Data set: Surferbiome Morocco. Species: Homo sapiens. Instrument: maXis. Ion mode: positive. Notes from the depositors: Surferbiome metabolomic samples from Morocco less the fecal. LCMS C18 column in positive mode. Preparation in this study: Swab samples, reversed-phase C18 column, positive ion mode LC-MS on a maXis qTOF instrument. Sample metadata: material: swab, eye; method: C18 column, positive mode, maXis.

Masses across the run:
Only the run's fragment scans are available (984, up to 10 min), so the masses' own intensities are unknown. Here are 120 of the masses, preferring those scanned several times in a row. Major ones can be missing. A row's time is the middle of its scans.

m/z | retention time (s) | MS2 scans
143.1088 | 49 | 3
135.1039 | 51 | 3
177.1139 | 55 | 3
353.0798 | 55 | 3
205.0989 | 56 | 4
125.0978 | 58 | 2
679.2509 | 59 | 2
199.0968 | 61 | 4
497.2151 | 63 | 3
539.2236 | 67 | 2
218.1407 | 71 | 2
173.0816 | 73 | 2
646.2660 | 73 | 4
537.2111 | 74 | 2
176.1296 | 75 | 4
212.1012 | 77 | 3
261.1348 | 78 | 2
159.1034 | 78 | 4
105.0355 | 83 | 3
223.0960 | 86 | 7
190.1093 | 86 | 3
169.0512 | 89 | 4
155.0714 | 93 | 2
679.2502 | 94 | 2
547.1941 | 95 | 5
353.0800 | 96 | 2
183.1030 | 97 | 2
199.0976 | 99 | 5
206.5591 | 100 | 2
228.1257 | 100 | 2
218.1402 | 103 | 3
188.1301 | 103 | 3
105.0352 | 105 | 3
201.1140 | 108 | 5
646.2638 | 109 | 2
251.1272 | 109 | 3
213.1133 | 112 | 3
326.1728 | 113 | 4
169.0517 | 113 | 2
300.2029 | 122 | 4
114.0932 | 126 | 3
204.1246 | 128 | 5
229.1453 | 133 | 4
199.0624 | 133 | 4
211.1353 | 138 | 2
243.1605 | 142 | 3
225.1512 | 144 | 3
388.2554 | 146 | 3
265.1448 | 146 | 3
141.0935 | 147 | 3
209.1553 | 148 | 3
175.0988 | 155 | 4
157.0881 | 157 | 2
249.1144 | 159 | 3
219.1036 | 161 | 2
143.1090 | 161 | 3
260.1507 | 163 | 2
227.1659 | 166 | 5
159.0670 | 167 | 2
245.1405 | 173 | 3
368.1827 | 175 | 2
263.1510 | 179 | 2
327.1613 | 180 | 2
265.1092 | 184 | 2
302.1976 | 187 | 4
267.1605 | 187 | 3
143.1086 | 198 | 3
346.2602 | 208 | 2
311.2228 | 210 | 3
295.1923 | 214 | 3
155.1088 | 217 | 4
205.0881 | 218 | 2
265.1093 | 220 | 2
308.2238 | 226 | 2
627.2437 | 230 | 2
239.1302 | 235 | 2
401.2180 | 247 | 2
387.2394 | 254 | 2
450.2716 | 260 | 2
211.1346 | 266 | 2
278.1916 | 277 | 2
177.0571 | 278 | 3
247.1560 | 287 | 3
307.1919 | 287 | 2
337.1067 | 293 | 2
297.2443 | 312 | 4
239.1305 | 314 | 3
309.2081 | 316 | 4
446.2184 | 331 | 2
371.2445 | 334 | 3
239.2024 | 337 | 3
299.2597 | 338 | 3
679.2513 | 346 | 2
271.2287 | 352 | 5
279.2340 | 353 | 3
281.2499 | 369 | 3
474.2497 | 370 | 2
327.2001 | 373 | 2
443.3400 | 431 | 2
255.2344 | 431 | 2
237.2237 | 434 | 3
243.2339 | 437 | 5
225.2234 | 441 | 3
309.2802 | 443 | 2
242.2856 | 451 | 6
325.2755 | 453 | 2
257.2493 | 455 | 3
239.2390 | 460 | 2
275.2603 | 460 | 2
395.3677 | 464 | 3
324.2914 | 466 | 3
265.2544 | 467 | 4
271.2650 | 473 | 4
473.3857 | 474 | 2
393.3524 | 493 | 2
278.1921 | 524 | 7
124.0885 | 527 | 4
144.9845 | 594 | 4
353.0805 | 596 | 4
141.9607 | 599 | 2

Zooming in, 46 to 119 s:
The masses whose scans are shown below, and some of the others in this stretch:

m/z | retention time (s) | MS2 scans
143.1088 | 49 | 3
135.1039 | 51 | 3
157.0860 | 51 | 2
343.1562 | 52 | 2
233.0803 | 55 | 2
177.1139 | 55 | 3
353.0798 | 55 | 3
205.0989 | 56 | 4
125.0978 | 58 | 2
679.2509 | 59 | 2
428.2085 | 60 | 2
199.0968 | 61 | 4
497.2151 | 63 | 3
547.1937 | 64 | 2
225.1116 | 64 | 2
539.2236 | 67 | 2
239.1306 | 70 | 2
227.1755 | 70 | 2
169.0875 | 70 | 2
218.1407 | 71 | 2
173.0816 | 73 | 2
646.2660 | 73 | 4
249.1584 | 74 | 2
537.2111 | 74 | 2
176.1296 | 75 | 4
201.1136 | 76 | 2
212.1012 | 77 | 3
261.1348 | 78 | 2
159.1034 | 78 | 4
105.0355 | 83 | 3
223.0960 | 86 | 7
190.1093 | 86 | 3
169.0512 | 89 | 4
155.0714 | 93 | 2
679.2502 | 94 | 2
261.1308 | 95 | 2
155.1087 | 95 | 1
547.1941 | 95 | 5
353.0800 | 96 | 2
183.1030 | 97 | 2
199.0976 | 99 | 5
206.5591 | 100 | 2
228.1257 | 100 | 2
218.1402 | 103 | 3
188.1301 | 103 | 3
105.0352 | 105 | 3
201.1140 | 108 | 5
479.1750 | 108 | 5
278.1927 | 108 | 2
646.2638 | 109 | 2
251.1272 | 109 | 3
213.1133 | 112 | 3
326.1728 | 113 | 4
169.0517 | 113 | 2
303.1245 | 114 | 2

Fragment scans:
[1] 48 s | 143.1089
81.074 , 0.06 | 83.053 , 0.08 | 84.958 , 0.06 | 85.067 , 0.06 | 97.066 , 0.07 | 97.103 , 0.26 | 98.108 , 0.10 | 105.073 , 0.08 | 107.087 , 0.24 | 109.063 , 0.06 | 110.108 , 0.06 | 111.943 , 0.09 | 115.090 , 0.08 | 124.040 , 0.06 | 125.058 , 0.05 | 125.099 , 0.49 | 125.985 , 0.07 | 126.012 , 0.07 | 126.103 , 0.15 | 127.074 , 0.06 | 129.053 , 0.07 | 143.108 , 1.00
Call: Best ion formula, uncertain: C8H15O2+.

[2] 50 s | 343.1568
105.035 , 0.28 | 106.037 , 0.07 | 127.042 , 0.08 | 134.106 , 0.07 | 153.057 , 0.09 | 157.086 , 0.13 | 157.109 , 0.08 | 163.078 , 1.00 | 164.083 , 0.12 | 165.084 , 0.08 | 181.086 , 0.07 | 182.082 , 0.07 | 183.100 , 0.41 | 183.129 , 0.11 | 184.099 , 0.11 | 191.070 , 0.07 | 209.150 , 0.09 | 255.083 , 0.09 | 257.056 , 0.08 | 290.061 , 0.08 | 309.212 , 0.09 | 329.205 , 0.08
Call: [M+H]+ of C20H22O5; probably Di(propylene glycol) dibenzoate, CC(COCC(C)OC(=O)c1ccccc1)OC(=O)c1ccccc1 or a near isomer. Confidence 0.74.
Annotated peaks: 255.083 = C19H11O+; 181.086 = C10H13O3+; 163.078 = C10H11O2+; 157.086 = C8H13O3+; 153.057 = C8H9O3+; 105.035 = C7H5O+
Structure candidates for C20H22O5 [M+H]+, most likely first: Di(propylene glycol) dibenzoate, CC(COCC(C)OC(=O)c1ccccc1)OC(=O)c1ccccc1, p=0.43; 2-(2-benzoyloxypropoxy)propyl benzoate, CC(COC(=O)c1ccccc1)OCC(C)OC(=O)c1ccccc1, p=0.07; 3-(3-benzoyloxypropoxy)propyl benzoate, O=C(OCCCOCCCOC(=O)c1ccccc1)c1ccccc1, p=0.06; not listed, p=0.44

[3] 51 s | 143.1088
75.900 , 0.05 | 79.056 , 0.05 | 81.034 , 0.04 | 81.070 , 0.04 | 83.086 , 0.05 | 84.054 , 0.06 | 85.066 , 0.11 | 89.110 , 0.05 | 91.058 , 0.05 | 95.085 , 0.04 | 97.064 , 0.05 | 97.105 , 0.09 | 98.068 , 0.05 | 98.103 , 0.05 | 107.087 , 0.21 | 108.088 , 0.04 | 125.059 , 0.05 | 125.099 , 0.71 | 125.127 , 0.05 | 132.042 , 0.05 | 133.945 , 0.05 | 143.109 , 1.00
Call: Ion formula C8H15O2+; adduct and structure open. This scan alone may not settle the call.

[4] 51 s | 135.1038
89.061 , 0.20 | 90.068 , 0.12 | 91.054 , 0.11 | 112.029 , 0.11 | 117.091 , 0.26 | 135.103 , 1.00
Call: Tentatively 2-(2-Ethoxyethoxy)ethanol, CCOCCOCCO (C6H14O3, [M+H]+). This scan alone may not settle the call. Confidence 0.54.
Annotated peaks: 135.103 = C6H15O3+ precursor; 117.091 = C6H13O2+ (loss of H2O); 89.061 = C4H9O2+ (loss of C2H6O)
Structure candidates for C6H14O3 [M+H]+, most likely first: 2-(2-Ethoxyethoxy)ethanol, CCOCCOCCO, p=0.54; not listed, p=0.46

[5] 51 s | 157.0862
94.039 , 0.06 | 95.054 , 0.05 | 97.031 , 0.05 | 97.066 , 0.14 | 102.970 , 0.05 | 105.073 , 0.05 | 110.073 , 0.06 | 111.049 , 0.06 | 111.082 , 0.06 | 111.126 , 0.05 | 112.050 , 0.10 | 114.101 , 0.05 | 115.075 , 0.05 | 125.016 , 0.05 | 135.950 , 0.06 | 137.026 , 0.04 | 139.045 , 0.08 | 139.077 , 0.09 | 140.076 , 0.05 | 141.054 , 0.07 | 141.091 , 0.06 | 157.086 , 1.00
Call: Appears at about the same time as scan 4, and the two masses fit one molecule, C6H14O3, as [M+H]+ there and [M+Na]+ here. From this scan alone: Best ion formula, uncertain: C8H13O3+.

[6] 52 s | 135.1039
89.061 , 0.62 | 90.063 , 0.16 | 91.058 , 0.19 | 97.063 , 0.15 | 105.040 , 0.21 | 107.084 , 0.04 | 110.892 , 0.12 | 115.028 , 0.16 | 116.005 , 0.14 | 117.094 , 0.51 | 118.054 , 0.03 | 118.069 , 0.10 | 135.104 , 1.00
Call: Precursor loses H2O to 117.094, C2H6O to 89.061. Low-mass fragments fit 89.061 C4H9O2+. Possible markers: 89.061 (polyethylene glycol unit). No confident formula. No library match.

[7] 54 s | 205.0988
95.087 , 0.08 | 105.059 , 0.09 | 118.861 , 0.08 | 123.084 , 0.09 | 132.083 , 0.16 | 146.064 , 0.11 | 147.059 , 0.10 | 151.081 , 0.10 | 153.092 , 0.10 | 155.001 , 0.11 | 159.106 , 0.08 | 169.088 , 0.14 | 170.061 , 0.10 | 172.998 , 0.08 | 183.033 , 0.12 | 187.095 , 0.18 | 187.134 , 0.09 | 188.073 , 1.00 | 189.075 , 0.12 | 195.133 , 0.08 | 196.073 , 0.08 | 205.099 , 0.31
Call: Likely formula C11H12N2O2 ([M+H]+, ion C11H13N2O2+). Confidence 0.90.
Annotated peaks: 205.099 = C11H13N2O2+ precursor; 188.073 = C11H10NO2+ (loss of NH3); 170.061 = C11H8NO+ (loss of H2O + NH3); 132.083 = C9H10N+ (loss of C2H3NO2); 95.087 = C7H11+
Structure candidates for C11H12N2O2 [M+H]+, most likely first: Tryptophan, NC(Cc1c[nH]c2ccccc12)C(=O)O, p=0.18; not listed, p=0.82

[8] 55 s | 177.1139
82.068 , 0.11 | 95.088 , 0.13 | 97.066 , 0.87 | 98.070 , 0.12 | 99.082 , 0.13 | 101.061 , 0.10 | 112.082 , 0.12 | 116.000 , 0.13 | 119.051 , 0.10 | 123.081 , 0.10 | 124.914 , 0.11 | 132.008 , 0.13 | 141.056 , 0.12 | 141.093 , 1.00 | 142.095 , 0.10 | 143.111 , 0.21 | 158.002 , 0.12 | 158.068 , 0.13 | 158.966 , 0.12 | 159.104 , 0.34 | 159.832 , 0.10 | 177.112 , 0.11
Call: Likely formula C8H16O4 ([M+H]+, ion C8H17O4+). Confidence 0.80.
Annotated peaks: 177.112 = C8H17O4+ precursor; 159.104 = C8H15O3+ (loss of H2O); 141.093 = C8H13O2+ (loss of 2 H2O); 123.081 = C8H11O+ (loss of 3 H2O); 101.061 = C5H9O2+ (loss of C3H8O2); 99.082 = C6H11O+ (loss of C2H6O3); 97.066 = C6H9O+; 95.088 = C7H11+

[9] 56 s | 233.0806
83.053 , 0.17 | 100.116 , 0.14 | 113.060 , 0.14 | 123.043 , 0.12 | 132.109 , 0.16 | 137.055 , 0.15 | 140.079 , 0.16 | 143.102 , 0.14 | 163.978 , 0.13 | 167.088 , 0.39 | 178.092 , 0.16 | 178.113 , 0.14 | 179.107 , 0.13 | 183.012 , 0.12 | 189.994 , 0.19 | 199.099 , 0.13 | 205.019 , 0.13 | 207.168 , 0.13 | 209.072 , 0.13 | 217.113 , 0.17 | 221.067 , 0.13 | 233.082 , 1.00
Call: Best ion formula, uncertain: C11H14NaO4+. This scan alone may not settle the call. Some main peaks are unassigned, so the spectrum may be mixed.

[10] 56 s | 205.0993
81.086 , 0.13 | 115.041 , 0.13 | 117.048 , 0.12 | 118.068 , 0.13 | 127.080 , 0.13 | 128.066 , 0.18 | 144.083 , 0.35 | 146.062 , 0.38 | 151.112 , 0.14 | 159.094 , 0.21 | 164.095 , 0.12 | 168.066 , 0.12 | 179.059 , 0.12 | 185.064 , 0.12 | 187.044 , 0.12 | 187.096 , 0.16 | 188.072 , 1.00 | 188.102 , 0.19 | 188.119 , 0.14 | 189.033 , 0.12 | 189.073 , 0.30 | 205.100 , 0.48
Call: Ion formula C11H13N2O2+; adduct and structure open.

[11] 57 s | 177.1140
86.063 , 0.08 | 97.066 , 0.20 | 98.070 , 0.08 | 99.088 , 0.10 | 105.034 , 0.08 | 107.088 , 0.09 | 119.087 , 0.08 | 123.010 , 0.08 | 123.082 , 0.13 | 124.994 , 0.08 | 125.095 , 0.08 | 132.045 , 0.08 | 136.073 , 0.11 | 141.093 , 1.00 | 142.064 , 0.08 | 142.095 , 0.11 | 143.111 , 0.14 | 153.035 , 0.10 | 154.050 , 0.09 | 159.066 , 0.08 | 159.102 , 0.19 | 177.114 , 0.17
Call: Best ion formula, uncertain: C8H17O4+. Confidence 0.58.
Annotated peaks: 177.114 = C8H17O4+ precursor; 159.102 = C8H15O3+ (loss of H2O); 141.093 = C8H13O2+ (loss of 2 H2O); 123.082 = C8H11O+ (loss of 3 H2O); 97.066 = C6H9O+

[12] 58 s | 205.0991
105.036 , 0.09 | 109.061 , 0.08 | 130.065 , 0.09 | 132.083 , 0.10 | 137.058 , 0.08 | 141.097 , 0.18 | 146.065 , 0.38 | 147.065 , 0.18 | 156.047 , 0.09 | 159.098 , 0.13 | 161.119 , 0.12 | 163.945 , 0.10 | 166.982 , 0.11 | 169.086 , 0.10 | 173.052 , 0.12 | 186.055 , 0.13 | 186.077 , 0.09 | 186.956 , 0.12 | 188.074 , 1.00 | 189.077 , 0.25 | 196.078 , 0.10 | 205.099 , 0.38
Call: Likely formula C11H12N2O2 ([M+H]+, ion C11H13N2O2+).

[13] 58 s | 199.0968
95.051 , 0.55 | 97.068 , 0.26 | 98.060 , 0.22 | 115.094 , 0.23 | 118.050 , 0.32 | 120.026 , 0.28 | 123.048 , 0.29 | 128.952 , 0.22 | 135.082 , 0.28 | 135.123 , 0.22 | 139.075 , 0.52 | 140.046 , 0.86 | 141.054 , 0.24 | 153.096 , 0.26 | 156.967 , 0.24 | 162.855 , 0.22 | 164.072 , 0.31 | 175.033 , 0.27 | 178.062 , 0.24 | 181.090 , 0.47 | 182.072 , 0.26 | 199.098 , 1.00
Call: Best ion formula, uncertain: C8H16NaO4+. This ion alone may not settle the call. Some main peaks are unassigned, so the spectrum may be mixed.

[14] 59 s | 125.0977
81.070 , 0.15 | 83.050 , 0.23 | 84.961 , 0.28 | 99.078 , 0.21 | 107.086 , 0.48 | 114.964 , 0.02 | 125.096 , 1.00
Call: Likely formula C8H12O ([M+H]+, ion C8H13O+). Confidence 0.85.
Annotated peaks: 125.096 = C8H13O+ precursor; 107.086 = C8H11+ (loss of H2O); 83.050 = C5H7O+ (loss of C3H6); 81.070 = C6H9+ (loss of C2H4O)
Structure candidates for C8H12O [M+H]+, most likely first: 3,6-dimethylcyclohex-3-en-1-one, CC1=CCC(C)C(=O)C1, p=0.11; 6-Methyl-3,5-heptadien-2-one, CC(=O)C=CC=C(C)C, p=0.11; 4,6-dimethylcyclohex-3-en-1-one, CC1=CCC(=O)C(C)C1, p=0.05; 3,5,5-trimethyl-2-cyclopenten-1-one, CC1=CC(=O)C(C)(C)C1, p=0.03; not listed, p=0.70

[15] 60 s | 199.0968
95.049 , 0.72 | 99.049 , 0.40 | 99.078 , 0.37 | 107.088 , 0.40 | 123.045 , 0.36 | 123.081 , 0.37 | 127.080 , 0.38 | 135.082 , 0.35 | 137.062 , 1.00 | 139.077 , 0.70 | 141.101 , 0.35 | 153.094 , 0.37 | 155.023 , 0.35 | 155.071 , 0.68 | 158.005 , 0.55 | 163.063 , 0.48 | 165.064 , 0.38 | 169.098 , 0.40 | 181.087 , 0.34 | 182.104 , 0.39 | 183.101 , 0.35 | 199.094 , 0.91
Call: Precursor loses H2O to 181.087, C2H4O2 to 139.077, CH2O2 + H2O to 135.082. Tentative formulas, best first: C10H15O4+, score 0.80. The first would be C10H14O4 as [M+H]+. Under C10H15O4+: assigned ions: 181.087 C10H13O3+, 155.071 C8H11O3+, 153.094 C9H13O2+, 139.077 C8H11O2+, 137.062 C8H9O2+, 135.082 C9H11O+, 123.081 C8H11O+, 123.045 C7H7O2+, 107.088 C8H11+, 95.049 C6H7O+. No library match.

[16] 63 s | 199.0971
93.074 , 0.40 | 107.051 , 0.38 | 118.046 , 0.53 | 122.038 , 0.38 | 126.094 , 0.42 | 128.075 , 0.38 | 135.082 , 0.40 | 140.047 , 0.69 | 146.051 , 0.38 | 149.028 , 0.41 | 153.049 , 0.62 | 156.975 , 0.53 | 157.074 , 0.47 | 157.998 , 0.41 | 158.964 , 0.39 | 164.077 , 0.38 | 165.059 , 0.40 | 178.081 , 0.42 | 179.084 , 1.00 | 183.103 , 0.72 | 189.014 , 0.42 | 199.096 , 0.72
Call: Best ion formula, uncertain: C10H15O4+. This scan alone may not settle the call. Some main peaks are unassigned, so the spectrum may be mixed.

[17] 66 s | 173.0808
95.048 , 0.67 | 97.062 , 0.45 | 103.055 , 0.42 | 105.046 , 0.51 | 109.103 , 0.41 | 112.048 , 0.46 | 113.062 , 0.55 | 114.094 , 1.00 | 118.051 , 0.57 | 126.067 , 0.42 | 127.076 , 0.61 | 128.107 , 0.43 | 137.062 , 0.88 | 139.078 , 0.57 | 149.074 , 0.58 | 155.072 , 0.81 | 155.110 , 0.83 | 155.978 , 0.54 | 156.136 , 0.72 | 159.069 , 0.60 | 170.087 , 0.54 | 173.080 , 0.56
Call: Best ion formula, uncertain: C8H13O4+. This scan alone may not settle the call. Some main peaks are unassigned, so the spectrum may be mixed.

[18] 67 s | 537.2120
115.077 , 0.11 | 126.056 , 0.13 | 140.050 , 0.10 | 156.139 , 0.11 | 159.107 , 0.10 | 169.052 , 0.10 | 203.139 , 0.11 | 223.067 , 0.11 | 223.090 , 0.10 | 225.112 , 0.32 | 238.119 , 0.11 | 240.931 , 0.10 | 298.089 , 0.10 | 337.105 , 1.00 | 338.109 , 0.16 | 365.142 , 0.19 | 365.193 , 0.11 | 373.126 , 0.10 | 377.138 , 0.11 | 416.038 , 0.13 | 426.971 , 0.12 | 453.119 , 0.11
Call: Tentative formulas, best first: C25H33N2O11+, score 0.21. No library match.

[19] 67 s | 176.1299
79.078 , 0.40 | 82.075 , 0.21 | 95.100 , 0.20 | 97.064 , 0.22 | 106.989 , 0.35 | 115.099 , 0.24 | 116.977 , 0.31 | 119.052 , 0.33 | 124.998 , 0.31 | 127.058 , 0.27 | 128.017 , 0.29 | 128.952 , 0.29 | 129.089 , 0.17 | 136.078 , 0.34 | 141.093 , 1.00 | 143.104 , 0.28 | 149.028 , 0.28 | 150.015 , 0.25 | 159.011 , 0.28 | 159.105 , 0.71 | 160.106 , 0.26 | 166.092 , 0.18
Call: Best ion formula, uncertain: C8H18NO3+. Some main peaks are unassigned, so the spectrum may be mixed.

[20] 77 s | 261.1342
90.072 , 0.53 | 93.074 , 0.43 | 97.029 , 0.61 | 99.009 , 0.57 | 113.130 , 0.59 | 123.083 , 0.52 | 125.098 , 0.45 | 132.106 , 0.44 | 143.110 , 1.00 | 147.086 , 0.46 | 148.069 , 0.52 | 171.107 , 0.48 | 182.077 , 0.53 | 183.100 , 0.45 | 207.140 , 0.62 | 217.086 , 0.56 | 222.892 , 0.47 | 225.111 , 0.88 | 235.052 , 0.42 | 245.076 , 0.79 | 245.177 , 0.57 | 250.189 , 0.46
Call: Low-mass fragments fit 123.083 C8H11O+, 99.009 C4H3O3+. No confident formula. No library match.

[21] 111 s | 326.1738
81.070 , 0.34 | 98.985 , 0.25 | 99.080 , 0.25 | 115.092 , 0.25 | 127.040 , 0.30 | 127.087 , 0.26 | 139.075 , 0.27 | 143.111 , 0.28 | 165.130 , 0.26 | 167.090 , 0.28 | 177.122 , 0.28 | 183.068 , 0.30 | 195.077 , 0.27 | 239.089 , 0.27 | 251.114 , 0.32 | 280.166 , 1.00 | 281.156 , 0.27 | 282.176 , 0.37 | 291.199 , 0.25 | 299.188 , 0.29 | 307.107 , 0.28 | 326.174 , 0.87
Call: No confident formula. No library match.

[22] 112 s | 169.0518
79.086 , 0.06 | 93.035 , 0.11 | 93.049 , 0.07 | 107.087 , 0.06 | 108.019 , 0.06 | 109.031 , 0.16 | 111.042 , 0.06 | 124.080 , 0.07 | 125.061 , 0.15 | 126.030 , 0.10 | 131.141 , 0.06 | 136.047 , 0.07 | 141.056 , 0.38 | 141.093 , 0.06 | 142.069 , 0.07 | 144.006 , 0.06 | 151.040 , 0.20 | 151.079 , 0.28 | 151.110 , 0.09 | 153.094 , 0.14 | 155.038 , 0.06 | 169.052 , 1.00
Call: Best ion formula, uncertain: C8H9O4+.

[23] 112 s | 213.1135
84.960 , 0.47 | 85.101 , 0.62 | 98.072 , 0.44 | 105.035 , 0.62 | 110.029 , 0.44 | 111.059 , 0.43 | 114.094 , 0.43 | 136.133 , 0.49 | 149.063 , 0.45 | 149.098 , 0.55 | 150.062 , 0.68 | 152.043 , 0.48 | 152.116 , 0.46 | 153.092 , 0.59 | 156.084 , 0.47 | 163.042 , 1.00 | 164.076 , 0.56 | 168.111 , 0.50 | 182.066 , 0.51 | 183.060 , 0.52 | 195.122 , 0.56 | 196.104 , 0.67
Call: Best ion formula, uncertain: C11H17O4+. This scan alone may not settle the call. Some main peaks are unassigned, so the spectrum may be mixed.

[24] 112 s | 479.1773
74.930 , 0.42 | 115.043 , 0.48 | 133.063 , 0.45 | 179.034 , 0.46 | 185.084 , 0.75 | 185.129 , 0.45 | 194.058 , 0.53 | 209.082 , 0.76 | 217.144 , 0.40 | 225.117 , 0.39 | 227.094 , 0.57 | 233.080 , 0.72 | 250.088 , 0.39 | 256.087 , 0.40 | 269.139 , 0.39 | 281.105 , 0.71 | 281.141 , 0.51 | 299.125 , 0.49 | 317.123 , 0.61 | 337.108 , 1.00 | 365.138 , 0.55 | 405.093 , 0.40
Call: Best ion formula, uncertain: C20H31O13+. This scan alone may not settle the call.

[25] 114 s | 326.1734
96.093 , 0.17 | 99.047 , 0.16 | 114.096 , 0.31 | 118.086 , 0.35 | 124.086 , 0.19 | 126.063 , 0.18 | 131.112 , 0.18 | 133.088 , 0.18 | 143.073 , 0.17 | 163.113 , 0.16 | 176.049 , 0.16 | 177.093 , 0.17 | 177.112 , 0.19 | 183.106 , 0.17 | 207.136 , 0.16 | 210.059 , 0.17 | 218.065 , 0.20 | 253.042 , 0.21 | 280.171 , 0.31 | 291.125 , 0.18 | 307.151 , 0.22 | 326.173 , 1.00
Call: Best ion formula, uncertain: C15H24N3O5+. The call may need more than this one scan. Confidence 0.65.
Annotated peaks: 326.173 = C15H24N3O5+ precursor; 280.171 = C14H22N3O3+ (loss of CH2O2); 207.136 = C8H19N2O4+; 177.093 = C11H13O2+; 163.113 = C11H15O+; 143.073 = C7H11O3+; 133.088 = C6H13O3+; 124.086 = C6H10N3+; 118.086 = C5H12NO2+; 99.047 = C5H7O2+

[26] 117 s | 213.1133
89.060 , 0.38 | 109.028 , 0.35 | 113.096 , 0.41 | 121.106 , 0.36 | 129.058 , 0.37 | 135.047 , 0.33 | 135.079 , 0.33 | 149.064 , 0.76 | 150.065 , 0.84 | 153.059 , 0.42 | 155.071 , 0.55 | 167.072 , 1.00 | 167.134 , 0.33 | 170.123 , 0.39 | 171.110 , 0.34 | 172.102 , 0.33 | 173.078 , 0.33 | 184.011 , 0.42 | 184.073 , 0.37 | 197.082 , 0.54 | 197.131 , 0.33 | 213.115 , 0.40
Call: Precursor loses C2H6O to 167.072. Low-mass fragments fit 89.060 C4H9O2+. Possible markers: 89.060 (polyethylene glycol unit). No confident formula. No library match.

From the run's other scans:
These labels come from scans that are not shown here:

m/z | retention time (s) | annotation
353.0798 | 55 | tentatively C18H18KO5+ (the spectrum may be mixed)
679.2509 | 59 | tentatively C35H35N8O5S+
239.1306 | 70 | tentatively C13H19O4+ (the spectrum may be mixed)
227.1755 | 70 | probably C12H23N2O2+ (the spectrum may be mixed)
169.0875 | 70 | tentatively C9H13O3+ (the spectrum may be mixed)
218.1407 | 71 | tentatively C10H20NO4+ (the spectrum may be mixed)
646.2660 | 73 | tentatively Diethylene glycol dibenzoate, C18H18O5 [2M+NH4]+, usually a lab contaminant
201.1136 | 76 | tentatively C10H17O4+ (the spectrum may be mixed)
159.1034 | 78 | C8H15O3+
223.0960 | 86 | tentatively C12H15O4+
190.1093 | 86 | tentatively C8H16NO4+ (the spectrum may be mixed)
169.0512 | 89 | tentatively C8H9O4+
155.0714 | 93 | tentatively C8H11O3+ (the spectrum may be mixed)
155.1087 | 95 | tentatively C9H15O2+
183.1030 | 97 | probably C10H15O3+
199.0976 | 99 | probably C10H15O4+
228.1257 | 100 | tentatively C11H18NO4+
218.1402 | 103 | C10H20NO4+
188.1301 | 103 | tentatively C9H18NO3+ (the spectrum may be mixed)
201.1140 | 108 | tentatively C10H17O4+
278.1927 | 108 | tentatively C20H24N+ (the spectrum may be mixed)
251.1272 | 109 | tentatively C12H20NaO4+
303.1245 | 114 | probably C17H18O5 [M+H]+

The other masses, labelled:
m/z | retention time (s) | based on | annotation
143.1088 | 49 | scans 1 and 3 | tentatively C8H15O2+
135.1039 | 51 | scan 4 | tentatively 2-(2-Ethoxyethoxy)ethanol, C6H14O3 [M+H]+, usually a lab contaminant
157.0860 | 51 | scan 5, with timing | tentatively C8H13O3+, though it may just be [M+Na]+ of the molecule that gives 135.1039 (tentatively 2-(2-Ethoxyethoxy)ethanol), usually a lab contaminant
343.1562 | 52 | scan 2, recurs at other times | likely Di(propylene glycol) dibenzoate or an isomer, C20H22O5 [M+H]+, usually a lab contaminant (perhaps background, or a peak's tail)
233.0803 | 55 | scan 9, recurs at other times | tentatively C11H14NaO4+ (the spectrum may be mixed) (perhaps background, or a peak's tail)
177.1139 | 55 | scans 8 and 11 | probably C8H16O4 [M+H]+
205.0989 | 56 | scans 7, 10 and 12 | probably C11H12N2O2 [M+H]+
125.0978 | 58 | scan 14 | probably C8H12O [M+H]+
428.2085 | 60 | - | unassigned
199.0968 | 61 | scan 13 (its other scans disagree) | tentatively C8H16NaO4+ (the spectrum may be mixed)
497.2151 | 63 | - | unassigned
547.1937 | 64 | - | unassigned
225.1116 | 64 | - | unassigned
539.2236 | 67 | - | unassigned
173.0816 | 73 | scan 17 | tentatively C8H13O4+ (the spectrum may be mixed)
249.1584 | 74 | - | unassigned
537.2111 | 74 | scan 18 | unassigned
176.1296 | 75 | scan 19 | tentatively C8H18NO3+ (the spectrum may be mixed)
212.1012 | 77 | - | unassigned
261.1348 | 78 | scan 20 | unassigned
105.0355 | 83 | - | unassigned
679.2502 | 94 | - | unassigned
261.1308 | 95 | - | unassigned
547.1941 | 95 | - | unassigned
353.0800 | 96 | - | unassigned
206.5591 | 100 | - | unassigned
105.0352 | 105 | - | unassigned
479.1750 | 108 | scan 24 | tentatively C20H31O13+
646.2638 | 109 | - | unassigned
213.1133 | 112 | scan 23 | tentatively C11H17O4+ (the spectrum may be mixed)
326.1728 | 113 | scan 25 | tentatively C15H24N3O5+
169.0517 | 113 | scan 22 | tentatively C8H9O4+